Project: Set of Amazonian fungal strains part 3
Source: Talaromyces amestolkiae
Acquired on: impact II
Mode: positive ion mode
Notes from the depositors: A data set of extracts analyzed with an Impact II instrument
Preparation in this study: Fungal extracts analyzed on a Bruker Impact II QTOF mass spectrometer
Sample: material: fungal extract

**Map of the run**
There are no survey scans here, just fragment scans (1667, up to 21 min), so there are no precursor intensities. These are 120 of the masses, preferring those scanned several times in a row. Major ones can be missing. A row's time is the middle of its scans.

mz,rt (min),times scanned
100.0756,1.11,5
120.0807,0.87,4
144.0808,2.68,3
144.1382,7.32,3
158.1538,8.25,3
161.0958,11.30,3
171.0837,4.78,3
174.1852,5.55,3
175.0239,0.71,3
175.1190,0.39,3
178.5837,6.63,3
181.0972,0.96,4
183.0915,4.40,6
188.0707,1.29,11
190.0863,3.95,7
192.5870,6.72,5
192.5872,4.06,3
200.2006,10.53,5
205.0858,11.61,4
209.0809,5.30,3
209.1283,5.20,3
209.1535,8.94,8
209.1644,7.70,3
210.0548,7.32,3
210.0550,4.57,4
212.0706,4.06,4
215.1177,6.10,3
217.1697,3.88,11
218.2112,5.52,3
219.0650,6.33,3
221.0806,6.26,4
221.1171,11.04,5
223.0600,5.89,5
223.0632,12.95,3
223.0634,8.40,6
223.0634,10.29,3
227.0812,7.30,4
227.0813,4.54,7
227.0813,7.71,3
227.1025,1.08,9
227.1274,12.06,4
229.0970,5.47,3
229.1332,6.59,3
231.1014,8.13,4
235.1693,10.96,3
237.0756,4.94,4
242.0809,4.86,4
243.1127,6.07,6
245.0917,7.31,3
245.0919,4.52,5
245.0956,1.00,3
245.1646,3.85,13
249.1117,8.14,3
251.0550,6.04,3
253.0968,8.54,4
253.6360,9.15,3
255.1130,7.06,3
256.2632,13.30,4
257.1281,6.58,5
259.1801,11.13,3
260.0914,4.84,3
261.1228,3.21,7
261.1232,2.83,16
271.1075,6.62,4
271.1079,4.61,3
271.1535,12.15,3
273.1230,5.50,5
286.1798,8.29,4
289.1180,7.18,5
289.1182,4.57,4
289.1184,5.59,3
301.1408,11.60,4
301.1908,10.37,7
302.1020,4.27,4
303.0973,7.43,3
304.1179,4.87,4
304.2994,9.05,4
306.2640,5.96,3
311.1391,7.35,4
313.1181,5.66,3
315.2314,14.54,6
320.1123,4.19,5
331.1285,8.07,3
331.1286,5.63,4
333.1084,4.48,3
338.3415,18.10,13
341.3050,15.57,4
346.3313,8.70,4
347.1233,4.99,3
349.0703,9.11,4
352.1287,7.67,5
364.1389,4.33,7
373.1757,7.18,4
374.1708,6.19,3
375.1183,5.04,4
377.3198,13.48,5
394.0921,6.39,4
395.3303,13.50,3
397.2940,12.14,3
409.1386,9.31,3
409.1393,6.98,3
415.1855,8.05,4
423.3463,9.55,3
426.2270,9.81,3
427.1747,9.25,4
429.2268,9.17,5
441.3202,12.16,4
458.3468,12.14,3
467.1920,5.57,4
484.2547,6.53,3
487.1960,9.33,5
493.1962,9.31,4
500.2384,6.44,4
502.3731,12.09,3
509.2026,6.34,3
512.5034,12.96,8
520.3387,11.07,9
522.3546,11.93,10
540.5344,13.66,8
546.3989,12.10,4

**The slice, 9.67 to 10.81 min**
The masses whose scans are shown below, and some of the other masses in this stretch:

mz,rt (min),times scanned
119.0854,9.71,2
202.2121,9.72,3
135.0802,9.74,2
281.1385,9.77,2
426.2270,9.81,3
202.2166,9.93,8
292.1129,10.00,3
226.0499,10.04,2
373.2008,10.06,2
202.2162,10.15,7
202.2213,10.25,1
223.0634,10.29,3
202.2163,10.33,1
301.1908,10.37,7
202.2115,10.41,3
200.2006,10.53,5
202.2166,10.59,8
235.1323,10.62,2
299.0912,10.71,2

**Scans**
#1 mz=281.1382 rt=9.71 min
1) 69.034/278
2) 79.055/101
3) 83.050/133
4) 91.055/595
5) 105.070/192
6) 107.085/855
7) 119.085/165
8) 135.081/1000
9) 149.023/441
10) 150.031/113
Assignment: Composition C15H21O5+; not identified further. Estimated probability 0.99.
Fragment ions:
  m/z 69.034 C4H5O+
  m/z 83.050 C5H7O+
  m/z 91.055 C7H7+
  m/z 105.070 C8H9+
  m/z 107.085 C8H11+
  m/z 119.085 C9H11+
  m/z 135.081 C9H11O+
  m/z 149.023 C8H5O3+
  m/z 150.031 C8H6O3+•

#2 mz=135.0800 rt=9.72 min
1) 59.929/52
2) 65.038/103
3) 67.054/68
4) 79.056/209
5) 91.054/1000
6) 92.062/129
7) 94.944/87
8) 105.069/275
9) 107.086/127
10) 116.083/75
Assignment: Composition C9H11O+; not identified further. Estimated probability 1.00. Class: Benzene and substituted derivatives.
Fragment ions:
  m/z 65.038 C5H5+ loss of C4H6O
  m/z 67.054 C5H7+ loss of C4H4O
  m/z 91.054 C7H7+ loss of C2H4O
  m/z 92.062 C7H8+•
  m/z 105.069 C8H9+ loss of CH2O
  m/z 107.086 C8H11+ loss of CO

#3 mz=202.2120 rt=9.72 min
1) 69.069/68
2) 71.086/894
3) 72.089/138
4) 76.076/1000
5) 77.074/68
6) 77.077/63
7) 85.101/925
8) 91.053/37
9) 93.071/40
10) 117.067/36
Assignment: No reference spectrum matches. No formula scored well.

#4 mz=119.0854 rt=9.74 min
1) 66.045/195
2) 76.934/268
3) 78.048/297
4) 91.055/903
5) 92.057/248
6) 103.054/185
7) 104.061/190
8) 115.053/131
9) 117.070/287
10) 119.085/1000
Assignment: Composition C9H11+; not identified further.

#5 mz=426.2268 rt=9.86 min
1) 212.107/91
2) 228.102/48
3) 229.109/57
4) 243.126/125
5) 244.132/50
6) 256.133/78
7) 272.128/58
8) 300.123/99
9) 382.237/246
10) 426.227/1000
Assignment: [M+H]+ of C25H31NO5; best candidate, uncertain: 7-(2-hydroxyethyl)-monascorubramine, CC=CC1=CC2=CC3=C(C(=O)CCCCCCC)C(=O)OC3(C)C(=O)C2=CN1CCO. Estimated probability 0.57.
Structure candidates for C25H31NO5 [M+H]+, most likely first:
  7-(2-hydroxyethyl)-monascorubramine, CC=CC1=CC2=CC3=C(C(=O)CCCCCCC)C(=O)OC3(C)C(=O)C2=CN1CCO 57%
  none of these 43%
Fragment ions:
  m/z 212.107 C14H14NO+
  m/z 228.102 C14H14NO2+
  m/z 229.109 C14H15NO2+•
  m/z 243.126 C15H17NO2+•
  m/z 256.133 C16H18NO2+
  m/z 272.128 C16H18NO3+
  m/z 300.123 C17H18NO4+
  m/z 382.237 C24H32NO3+ loss of CO2
  m/z 426.227 C25H32NO5+ precursor

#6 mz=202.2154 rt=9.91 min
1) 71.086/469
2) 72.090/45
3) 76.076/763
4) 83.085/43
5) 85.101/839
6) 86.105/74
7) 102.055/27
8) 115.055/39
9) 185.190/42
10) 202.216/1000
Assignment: Ion C12H28NO+, likely [M+H]+ of C12H27NO; structure open. Estimated probability 0.97.
Fragment ions:
  m/z 71.086 C5H11+
  m/z 76.076 C3H10NO+
  m/z 83.085 C6H11+
  m/z 85.101 C6H13+
  m/z 185.190 C12H25O+ loss of NH3
  m/z 202.216 C12H28NO+ precursor

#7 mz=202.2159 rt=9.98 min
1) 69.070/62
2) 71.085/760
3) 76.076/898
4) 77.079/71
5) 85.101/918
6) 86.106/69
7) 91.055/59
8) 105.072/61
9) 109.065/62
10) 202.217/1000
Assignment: Ion C12H28NO+, likely [M+H]+ of C12H27NO; structure open. Estimated probability 0.97.
Fragment ions:
  m/z 69.070 C5H9+
  m/z 71.085 C5H11+
  m/z 76.076 C3H10NO+
  m/z 85.101 C6H13+
  m/z 202.217 C12H28NO+ precursor

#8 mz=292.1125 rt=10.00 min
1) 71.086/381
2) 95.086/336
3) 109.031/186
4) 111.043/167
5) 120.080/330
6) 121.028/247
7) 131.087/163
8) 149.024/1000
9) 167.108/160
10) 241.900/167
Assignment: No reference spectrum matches. No formula scored well. Small ions: 95.086 C7H11+, 71.086 C5H11+.

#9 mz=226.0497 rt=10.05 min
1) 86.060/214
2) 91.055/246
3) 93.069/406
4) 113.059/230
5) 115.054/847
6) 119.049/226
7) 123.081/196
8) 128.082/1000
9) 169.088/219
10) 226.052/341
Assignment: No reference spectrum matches. No formula scored well. Small ions: 128.082 C5H10N3O+, 115.054 C9H7+, 91.055 C7H7+, 86.060 C4H8NO+.

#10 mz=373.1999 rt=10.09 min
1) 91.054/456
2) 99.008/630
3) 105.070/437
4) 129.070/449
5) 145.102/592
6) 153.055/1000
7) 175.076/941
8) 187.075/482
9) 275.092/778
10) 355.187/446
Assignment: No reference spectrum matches. No formula scored well. Small ions: 153.055 C8H9O3+, 129.070 C10H9+, 105.070 C8H9+, 99.008 C4H3O3+, 91.054 C7H7+.

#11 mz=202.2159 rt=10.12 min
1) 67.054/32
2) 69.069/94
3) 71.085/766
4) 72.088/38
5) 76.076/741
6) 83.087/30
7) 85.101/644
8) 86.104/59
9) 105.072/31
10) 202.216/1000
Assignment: Ion C12H28NO+, likely [M+H]+ of C12H27NO; structure open. Estimated probability 0.97.
Fragment ions:
  m/z 67.054 C5H7+
  m/z 71.085 C5H11+
  m/z 76.076 C3H10NO+
  m/z 85.101 C6H13+
  m/z 202.216 C12H28NO+ precursor

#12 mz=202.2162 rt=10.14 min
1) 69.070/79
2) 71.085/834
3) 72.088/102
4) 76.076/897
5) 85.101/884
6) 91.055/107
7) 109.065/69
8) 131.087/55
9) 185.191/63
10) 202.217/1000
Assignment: Ion C12H28NO+, likely [M+H]+ of C12H27NO; structure open. Estimated probability 0.97.
Fragment ions:
  m/z 69.070 C5H9+
  m/z 71.085 C5H11+
  m/z 76.076 C3H10NO+
  m/z 85.101 C6H13+
  m/z 185.191 C12H25O+ loss of NH3
  m/z 202.217 C12H28NO+ precursor

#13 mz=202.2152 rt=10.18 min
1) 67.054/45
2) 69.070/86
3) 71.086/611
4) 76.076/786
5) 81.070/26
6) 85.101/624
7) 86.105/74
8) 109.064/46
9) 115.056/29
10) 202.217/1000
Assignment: Ion C12H28NO+, likely [M+H]+ of C12H27NO; structure open. Estimated probability 0.98.
Fragment ions:
  m/z 67.054 C5H7+
  m/z 69.070 C5H9+
  m/z 71.086 C5H11+
  m/z 76.076 C3H10NO+
  m/z 85.101 C6H13+
  m/z 202.217 C12H28NO+ precursor

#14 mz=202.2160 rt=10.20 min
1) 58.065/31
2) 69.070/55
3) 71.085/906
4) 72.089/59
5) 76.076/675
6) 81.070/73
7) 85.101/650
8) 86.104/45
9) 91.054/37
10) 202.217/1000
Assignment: Ion C12H28NO+, likely [M+H]+ of C12H27NO; structure open. Estimated probability 0.97.
Fragment ions:
  m/z 69.070 C5H9+
  m/z 71.085 C5H11+
  m/z 76.076 C3H10NO+
  m/z 81.070 C6H9+
  m/z 85.101 C6H13+
  m/z 202.217 C12H28NO+ precursor

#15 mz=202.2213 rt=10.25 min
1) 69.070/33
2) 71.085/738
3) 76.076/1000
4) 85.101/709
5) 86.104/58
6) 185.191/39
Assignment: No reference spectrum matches. No formula scored well.

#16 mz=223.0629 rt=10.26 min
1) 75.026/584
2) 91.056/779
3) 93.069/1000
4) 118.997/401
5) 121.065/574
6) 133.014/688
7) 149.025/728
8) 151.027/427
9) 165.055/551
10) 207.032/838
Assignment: Best ion formula, uncertain: C9H19S3+. This scan alone may not settle the call. Some main peaks are unassigned, so the spectrum may be mixed.

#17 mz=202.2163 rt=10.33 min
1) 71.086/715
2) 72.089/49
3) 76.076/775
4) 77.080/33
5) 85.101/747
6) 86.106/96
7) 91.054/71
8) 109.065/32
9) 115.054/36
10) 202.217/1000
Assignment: Ion C12H28NO+, likely [M+H]+ of C12H27NO; structure open. Estimated probability 0.97.
Fragment ions:
  m/z 71.086 C5H11+
  m/z 76.076 C3H10NO+
  m/z 85.101 C6H13+
  m/z 202.217 C12H28NO+ precursor

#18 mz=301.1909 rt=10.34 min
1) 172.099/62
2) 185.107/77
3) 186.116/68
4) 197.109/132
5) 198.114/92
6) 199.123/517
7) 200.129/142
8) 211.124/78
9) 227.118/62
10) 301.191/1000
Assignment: Ion C18H25N2O2+, likely [M+H]+ of C18H24N2O2; structure open. Estimated probability 0.96.
Fragment ions:
  m/z 185.107 C12H13N2+
  m/z 186.116 C12H14N2+•
  m/z 199.123 C13H15N2+
  m/z 211.124 C14H15N2+ loss of C4H10O2
  m/z 227.118 C14H15N2O+ loss of C4H10O
  m/z 301.191 C18H25N2O2+ precursor

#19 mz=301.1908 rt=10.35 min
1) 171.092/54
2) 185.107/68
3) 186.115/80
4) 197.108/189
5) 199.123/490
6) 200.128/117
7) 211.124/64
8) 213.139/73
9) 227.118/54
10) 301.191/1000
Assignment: Ion C18H25N2O2+, likely [M+H]+ of C18H24N2O2; structure open. Estimated probability 0.97.
Fragment ions:
  m/z 171.092 C11H11N2+
  m/z 185.107 C12H13N2+
  m/z 186.115 C12H14N2+•
  m/z 197.108 C13H13N2+
  m/z 199.123 C13H15N2+
  m/z 211.124 C14H15N2+ loss of C4H10O2
  m/z 213.139 C14H17N2+ loss of C4H8O2
  m/z 227.118 C14H15N2O+ loss of C4H10O
  m/z 301.191 C18H25N2O2+ precursor

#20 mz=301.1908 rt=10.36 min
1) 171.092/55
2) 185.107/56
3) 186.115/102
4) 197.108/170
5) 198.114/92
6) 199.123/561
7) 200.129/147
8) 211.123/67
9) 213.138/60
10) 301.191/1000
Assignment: Ion C18H25N2O2+, likely [M+H]+ of C18H24N2O2; structure open. Estimated probability 0.97.
Fragment ions:
  m/z 171.092 C11H11N2+
  m/z 185.107 C12H13N2+
  m/z 186.115 C12H14N2+•
  m/z 197.108 C13H13N2+
  m/z 199.123 C13H15N2+
  m/z 211.123 C14H15N2+ loss of C4H10O2
  m/z 213.138 C14H17N2+ loss of C4H8O2
  m/z 301.191 C18H25N2O2+ precursor

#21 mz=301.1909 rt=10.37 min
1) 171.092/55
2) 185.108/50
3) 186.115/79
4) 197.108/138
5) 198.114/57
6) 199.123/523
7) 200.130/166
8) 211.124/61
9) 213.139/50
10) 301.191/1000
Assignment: Ion C18H25N2O2+, likely [M+H]+ of C18H24N2O2; structure open. Estimated probability 0.98.
Fragment ions:
  m/z 171.092 C11H11N2+
  m/z 185.108 C12H13N2+
  m/z 186.115 C12H14N2+•
  m/z 197.108 C13H13N2+
  m/z 199.123 C13H15N2+
  m/z 211.124 C14H15N2+ loss of C4H10O2
  m/z 213.139 C14H17N2+ loss of C4H8O2
  m/z 301.191 C18H25N2O2+ precursor

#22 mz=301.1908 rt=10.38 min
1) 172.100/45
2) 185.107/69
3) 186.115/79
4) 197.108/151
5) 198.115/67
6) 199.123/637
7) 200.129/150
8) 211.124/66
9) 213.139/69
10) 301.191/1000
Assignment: Ion C18H25N2O2+, likely [M+H]+ of C18H24N2O2; structure open. Estimated probability 0.98.
Fragment ions:
  m/z 185.107 C12H13N2+
  m/z 186.115 C12H14N2+•
  m/z 197.108 C13H13N2+
  m/z 198.115 C13H14N2+•
  m/z 199.123 C13H15N2+
  m/z 211.124 C14H15N2+ loss of C4H10O2
  m/z 213.139 C14H17N2+ loss of C4H8O2
  m/z 301.191 C18H25N2O2+ precursor

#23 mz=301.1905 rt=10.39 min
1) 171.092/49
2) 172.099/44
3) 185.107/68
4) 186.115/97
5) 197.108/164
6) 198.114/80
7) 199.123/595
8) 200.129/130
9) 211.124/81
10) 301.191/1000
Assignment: Ion C18H25N2O2+, likely [M+H]+ of C18H24N2O2; structure open. Estimated probability 0.97.
Fragment ions:
  m/z 171.092 C11H11N2+
  m/z 185.107 C12H13N2+
  m/z 186.115 C12H14N2+•
  m/z 197.108 C13H13N2+
  m/z 199.123 C13H15N2+
  m/z 211.124 C14H15N2+ loss of C4H10O2
  m/z 301.191 C18H25N2O2+ precursor

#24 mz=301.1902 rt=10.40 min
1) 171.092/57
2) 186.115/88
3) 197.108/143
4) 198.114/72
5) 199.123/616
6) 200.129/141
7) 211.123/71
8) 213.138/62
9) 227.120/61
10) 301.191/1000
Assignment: Ion C18H25N2O2+, likely [M+H]+ of C18H24N2O2; structure open. Estimated probability 0.98.
Fragment ions:
  m/z 171.092 C11H11N2+
  m/z 186.115 C12H14N2+•
  m/z 197.108 C13H13N2+
  m/z 199.123 C13H15N2+
  m/z 211.123 C14H15N2+ loss of C4H10O2
  m/z 213.138 C14H17N2+ loss of C4H8O2
  m/z 301.191 C18H25N2O2+ precursor

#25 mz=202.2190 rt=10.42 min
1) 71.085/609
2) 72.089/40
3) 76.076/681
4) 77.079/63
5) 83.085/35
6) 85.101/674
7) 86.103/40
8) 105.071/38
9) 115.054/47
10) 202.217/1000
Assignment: Ion C12H28NO+, likely [M+H]+ of C12H27NO; structure open. Estimated probability 0.86.
Fragment ions:
  m/z 71.085 C5H11+
  m/z 76.076 C3H10NO+
  m/z 83.085 C6H11+
  m/z 85.101 C6H13+
  m/z 202.217 C12H28NO+ precursor

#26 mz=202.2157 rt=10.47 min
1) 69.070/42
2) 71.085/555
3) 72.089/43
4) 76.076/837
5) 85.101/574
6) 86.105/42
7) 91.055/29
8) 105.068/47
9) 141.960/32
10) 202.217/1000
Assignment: Ion C12H28NO+, likely [M+H]+ of C12H27NO; structure open. Estimated probability 0.97.
Fragment ions:
  m/z 69.070 C5H9+
  m/z 71.085 C5H11+
  m/z 76.076 C3H10NO+
  m/z 85.101 C6H13+
  m/z 202.217 C12H28NO+ precursor

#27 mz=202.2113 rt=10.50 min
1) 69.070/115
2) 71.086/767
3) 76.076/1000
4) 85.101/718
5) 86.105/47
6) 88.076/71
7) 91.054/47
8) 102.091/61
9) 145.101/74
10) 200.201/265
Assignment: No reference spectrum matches. No formula scored well.

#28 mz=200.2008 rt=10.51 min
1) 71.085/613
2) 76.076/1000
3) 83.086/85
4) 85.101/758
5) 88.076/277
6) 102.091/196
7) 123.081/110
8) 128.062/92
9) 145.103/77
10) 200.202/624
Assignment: Ion C12H26NO+, likely [M+H]+ of C12H25NO; structure open. Estimated probability 0.73.
Fragment ions:
  m/z 71.085 C5H11+
  m/z 76.076 C3H10NO+
  m/z 83.086 C6H11+
  m/z 85.101 C6H13+
  m/z 88.076 C4H10NO+
  m/z 102.091 C5H12NO+ loss of C7H14
  m/z 200.202 C12H26NO+ precursor

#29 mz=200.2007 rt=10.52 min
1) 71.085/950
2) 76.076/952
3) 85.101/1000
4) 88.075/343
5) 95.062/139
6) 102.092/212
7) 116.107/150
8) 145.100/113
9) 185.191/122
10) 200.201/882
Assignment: Ion C12H26NO+, likely [M+H]+ of C12H25NO; structure open. Estimated probability 0.72.
Fragment ions:
  m/z 71.085 C5H11+
  m/z 76.076 C3H10NO+
  m/z 85.101 C6H13+
  m/z 88.075 C4H10NO+
  m/z 102.092 C5H12NO+ loss of C7H14
  m/z 116.107 C6H14NO+ loss of C6H12
  m/z 200.201 C12H26NO+ precursor

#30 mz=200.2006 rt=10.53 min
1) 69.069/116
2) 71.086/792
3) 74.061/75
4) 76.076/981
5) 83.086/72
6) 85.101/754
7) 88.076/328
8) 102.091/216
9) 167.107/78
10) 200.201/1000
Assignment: Ion C12H26NO+, likely [M+H]+ of C12H25NO; structure open. Estimated probability 0.73.
Fragment ions:
  m/z 69.069 C5H9+
  m/z 71.086 C5H11+
  m/z 74.061 C3H8NO+
  m/z 76.076 C3H10NO+
  m/z 83.086 C6H11+
  m/z 85.101 C6H13+
  m/z 88.076 C4H10NO+
  m/z 102.091 C5H12NO+ loss of C7H14
  m/z 200.201 C12H26NO+ precursor

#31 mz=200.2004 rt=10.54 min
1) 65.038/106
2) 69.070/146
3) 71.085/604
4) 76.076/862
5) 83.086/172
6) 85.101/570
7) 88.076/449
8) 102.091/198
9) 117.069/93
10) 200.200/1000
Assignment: Ion C12H26NO+, likely [M+H]+ of C12H25NO; structure open. Estimated probability 0.72.
Fragment ions:
  m/z 65.038 C5H5+
  m/z 69.070 C5H9+
  m/z 71.085 C5H11+
  m/z 76.076 C3H10NO+
  m/z 83.086 C6H11+
  m/z 85.101 C6H13+
  m/z 88.076 C4H10NO+
  m/z 102.091 C5H12NO+ loss of C7H14
  m/z 200.200 C12H26NO+ precursor

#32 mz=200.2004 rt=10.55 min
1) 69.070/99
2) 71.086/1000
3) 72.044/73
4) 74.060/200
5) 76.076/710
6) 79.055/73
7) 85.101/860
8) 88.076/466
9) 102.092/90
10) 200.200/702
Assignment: Ion C12H26NO+, likely [M+H]+ of C12H25NO; structure open. Estimated probability 0.73.
Fragment ions:
  m/z 69.070 C5H9+
  m/z 71.086 C5H11+
  m/z 72.044 C3H6NO+
  m/z 74.060 C3H8NO+
  m/z 76.076 C3H10NO+
  m/z 79.055 C6H7+
  m/z 85.101 C6H13+
  m/z 88.076 C4H10NO+
  m/z 102.092 C5H12NO+ loss of C7H14
  m/z 200.200 C12H26NO+ precursor

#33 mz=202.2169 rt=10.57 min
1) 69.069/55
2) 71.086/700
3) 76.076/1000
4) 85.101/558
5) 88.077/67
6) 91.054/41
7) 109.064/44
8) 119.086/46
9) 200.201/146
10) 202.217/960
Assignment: Ion C12H28NO+, likely [M+H]+ of C12H27NO; structure open. Estimated probability 0.86.
Fragment ions:
  m/z 69.069 C5H9+
  m/z 71.086 C5H11+
  m/z 76.076 C3H10NO+
  m/z 85.101 C6H13+
  m/z 202.217 C12H28NO+ precursor

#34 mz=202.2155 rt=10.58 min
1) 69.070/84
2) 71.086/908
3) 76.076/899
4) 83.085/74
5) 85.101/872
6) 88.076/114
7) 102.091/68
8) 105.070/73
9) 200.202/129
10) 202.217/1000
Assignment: Ion C12H28NO+, likely [M+H]+ of C12H27NO; structure open. Estimated probability 0.96.
Fragment ions:
  m/z 69.070 C5H9+
  m/z 71.086 C5H11+
  m/z 76.076 C3H10NO+
  m/z 83.085 C6H11+
  m/z 85.101 C6H13+
  m/z 88.076 C4H10NO+
  m/z 102.091 C5H12NO+
  m/z 202.217 C12H28NO+ precursor

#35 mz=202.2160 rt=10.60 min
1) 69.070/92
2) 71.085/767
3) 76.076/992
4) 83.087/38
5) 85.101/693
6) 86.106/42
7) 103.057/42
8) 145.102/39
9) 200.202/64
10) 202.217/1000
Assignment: Ion C12H28NO+, likely [M+H]+ of C12H27NO; structure open. Estimated probability 0.96.
Fragment ions:
  m/z 69.070 C5H9+
  m/z 71.085 C5H11+
  m/z 76.076 C3H10NO+
  m/z 85.101 C6H13+
  m/z 202.217 C12H28NO+ precursor

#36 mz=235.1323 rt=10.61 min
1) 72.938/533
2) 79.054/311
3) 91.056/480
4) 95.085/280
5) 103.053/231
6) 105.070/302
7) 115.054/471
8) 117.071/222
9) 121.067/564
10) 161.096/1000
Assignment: Composition C14H19O3+; not identified further.

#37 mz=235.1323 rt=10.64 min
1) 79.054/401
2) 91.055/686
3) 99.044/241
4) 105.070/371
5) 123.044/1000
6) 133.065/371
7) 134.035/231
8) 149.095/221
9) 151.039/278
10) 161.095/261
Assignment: Composition C14H19O3+; not identified further. Estimated probability 0.99.
Fragment ions:
  m/z 79.054 C6H7+
  m/z 91.055 C7H7+
  m/z 99.044 C5H7O2+
  m/z 105.070 C8H9+
  m/z 123.044 C7H7O2+
  m/z 133.065 C9H9O+
  m/z 134.035 C8H6O2+•
  m/z 149.095 C10H13O+ loss of C4H6O2
  m/z 151.039 C8H7O3+ loss of C6H12

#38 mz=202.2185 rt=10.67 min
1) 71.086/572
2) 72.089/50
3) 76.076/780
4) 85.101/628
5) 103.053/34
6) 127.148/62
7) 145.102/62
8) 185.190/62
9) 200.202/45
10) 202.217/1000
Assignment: Ion C12H28NO+, likely [M+H]+ of C12H27NO; structure open. Estimated probability 0.86.
Fragment ions:
  m/z 71.086 C5H11+
  m/z 76.076 C3H10NO+
  m/z 85.101 C6H13+
  m/z 127.148 C9H19+ loss of C3H9NO
  m/z 185.190 C12H25O+ loss of NH3
  m/z 202.217 C12H28NO+ precursor

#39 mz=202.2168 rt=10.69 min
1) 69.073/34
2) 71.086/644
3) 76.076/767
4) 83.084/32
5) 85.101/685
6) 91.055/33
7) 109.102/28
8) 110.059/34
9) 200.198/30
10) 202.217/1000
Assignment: Ion C12H28NO+, likely [M+H]+ of C12H27NO; structure open. Estimated probability 0.96.
Fragment ions:
  m/z 71.086 C5H11+
  m/z 76.076 C3H10NO+
  m/z 85.101 C6H13+
  m/z 202.217 C12H28NO+ precursor

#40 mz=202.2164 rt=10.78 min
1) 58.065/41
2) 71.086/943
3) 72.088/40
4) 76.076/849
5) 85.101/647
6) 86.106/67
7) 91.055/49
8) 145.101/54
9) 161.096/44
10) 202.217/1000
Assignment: Ion C12H28NO+, likely [M+H]+ of C12H27NO; structure open. Estimated probability 0.98.
Fragment ions:
  m/z 58.065 C3H8N+
  m/z 71.086 C5H11+
  m/z 76.076 C3H10NO+
  m/z 85.101 C6H13+
  m/z 202.217 C12H28NO+ precursor

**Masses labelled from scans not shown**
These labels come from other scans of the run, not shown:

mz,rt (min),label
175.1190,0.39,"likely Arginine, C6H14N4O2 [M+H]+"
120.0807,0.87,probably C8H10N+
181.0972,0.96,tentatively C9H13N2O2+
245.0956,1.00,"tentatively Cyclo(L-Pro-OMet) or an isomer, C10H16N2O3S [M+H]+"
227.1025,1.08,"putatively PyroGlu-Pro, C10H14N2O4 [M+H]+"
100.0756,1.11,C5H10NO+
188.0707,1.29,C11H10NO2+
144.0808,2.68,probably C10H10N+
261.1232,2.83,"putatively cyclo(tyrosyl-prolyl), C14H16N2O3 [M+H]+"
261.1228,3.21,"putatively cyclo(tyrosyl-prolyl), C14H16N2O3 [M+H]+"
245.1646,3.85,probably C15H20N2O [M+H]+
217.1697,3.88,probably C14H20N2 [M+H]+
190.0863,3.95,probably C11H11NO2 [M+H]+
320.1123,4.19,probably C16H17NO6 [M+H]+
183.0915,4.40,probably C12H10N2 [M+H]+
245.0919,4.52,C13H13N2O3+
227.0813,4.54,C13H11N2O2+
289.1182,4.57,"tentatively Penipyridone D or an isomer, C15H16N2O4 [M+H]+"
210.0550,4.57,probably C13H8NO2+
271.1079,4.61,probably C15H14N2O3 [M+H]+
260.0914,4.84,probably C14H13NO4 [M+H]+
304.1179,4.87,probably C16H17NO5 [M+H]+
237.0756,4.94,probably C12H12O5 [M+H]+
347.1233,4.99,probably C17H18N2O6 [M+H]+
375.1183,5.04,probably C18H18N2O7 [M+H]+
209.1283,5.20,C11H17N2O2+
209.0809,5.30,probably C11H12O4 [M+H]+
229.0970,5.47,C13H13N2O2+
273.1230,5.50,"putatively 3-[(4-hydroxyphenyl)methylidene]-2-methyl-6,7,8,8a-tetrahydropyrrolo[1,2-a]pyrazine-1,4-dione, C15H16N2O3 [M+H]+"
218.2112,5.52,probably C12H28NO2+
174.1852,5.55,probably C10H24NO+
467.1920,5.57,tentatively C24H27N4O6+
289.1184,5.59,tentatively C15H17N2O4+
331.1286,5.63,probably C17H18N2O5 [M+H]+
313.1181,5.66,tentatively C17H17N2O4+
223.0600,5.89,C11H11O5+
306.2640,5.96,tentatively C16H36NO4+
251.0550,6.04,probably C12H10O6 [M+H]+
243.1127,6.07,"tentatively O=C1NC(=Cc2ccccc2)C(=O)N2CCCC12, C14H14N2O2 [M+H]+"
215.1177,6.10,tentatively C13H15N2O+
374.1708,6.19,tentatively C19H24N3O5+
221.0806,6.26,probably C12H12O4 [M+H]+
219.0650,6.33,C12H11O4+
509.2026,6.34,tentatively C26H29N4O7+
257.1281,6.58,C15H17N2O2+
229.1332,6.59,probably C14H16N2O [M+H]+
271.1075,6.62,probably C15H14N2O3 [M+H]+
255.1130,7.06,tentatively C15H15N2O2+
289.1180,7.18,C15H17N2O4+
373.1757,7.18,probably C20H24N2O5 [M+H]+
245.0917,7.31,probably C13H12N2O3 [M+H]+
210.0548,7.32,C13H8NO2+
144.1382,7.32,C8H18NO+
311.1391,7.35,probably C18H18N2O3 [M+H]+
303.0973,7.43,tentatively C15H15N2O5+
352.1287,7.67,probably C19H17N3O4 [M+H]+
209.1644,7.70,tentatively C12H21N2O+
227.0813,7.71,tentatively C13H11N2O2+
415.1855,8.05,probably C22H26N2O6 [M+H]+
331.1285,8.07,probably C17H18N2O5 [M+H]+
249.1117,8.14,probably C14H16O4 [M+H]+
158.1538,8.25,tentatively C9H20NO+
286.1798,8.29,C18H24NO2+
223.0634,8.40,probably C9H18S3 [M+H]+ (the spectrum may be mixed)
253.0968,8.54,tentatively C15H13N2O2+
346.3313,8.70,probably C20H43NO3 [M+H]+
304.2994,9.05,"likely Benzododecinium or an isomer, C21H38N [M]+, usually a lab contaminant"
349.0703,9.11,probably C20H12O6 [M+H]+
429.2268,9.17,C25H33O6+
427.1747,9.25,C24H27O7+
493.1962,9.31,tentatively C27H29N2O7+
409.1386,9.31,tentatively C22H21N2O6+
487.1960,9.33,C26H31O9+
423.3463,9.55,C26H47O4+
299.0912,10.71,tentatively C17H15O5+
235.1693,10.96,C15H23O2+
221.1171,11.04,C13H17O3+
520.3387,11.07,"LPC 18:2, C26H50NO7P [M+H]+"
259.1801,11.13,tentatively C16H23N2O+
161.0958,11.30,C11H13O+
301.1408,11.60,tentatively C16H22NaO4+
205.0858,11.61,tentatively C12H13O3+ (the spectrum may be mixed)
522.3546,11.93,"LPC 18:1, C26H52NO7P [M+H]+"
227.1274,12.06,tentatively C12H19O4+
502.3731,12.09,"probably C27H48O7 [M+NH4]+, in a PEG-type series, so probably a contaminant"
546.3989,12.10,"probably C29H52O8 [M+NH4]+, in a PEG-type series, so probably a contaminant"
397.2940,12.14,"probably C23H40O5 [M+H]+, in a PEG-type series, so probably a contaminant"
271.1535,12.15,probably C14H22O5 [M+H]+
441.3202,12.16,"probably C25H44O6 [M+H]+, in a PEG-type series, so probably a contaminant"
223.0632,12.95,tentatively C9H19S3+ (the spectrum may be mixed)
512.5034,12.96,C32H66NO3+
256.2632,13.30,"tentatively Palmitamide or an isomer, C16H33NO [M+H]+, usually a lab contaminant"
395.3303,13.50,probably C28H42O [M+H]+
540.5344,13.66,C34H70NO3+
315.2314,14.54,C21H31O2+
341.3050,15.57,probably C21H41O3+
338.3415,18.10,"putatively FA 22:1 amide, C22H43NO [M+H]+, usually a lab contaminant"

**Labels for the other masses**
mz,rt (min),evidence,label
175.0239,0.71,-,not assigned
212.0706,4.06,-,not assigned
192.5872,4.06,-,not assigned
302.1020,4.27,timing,probably [M+H-H2O]+ of the molecule that gives 320.1123 (C16H17NO6)
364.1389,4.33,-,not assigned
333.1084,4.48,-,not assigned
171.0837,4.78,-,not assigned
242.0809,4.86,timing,probably [M+H-H2O]+ of the molecule that gives 260.0914 (C14H13NO4)
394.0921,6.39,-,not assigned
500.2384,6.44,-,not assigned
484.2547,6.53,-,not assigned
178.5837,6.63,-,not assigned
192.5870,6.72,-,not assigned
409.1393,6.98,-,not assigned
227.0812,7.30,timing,probably [M+H-H2O]+ of the molecule that gives 245.0917 (C13H12N2O3)
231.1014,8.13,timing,probably [M+H-H2O]+ of the molecule that gives 249.1117 (C14H16O4)
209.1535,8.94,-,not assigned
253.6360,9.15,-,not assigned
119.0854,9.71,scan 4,probably C9H11+
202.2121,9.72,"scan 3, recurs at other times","not assigned (perhaps background, or a peak's tail)"
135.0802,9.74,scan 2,C9H11O+
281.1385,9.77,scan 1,C15H21O5+
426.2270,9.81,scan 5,"tentatively 7-(2-hydroxyethyl)-monascorubramine, C25H31NO5 [M+H]+"
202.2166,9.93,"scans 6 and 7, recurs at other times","probably C12H27NO [M+H]+ (perhaps background, or a peak's tail)"
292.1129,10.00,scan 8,not assigned
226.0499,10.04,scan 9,not assigned
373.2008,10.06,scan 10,not assigned
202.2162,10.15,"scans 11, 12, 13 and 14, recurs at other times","probably C12H27NO [M+H]+ (perhaps background, or a peak's tail)"
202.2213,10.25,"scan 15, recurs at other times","not assigned (perhaps background, or a peak's tail)"
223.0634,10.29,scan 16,tentatively C9H19S3+ (the spectrum may be mixed)
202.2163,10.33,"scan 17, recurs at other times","probably C12H27NO [M+H]+ (perhaps background, or a peak's tail)"
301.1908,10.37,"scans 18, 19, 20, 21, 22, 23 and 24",probably C18H24N2O2 [M+H]+
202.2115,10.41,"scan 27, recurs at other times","not assigned (perhaps background, or a peak's tail)"
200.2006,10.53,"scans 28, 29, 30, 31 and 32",probably C12H25NO [M+H]+
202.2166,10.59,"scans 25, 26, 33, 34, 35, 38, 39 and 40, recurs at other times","probably C12H27NO [M+H]+ (perhaps background, or a peak's tail)"
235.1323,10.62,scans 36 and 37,probably C14H19O3+
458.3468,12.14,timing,"probably [M+NH4]+ of the molecule that gives 441.3202 (C25H44O6), in a PEG-type series, so probably a contaminant"
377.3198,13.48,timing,probably [M+H-H2O]+ of the molecule that gives 395.3303 (C28H42O)

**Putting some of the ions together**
- At 4.19 min, 2 masses probably come from one molecule, C16H17NO6: 320.1123 [M+H]+ and 302.1020 [M+H-H2O]+.
- At 4.84 min, 2 masses probably come from one molecule, C14H13NO4: 260.0914 [M+H]+ and 242.0809 [M+H-H2O]+.
- At 7.31 min, 2 masses probably come from one molecule, C13H12N2O3: 245.0917 [M+H]+ and 227.0812 [M+H-H2O]+.
- At 8.14 min, 2 masses probably come from one molecule, C14H16O4: 249.1117 [M+H]+ and 231.1014 [M+H-H2O]+.
- At 12.16 min, 2 masses probably come from one molecule, C25H44O6, in a PEG-type series, so probably a contaminant: 441.3202 [M+H]+ and 458.3468 [M+NH4]+.
- At 13.50 min, 2 masses probably come from one molecule, C28H42O: 395.3303 [M+H]+ and 377.3198 [M+H-H2O]+.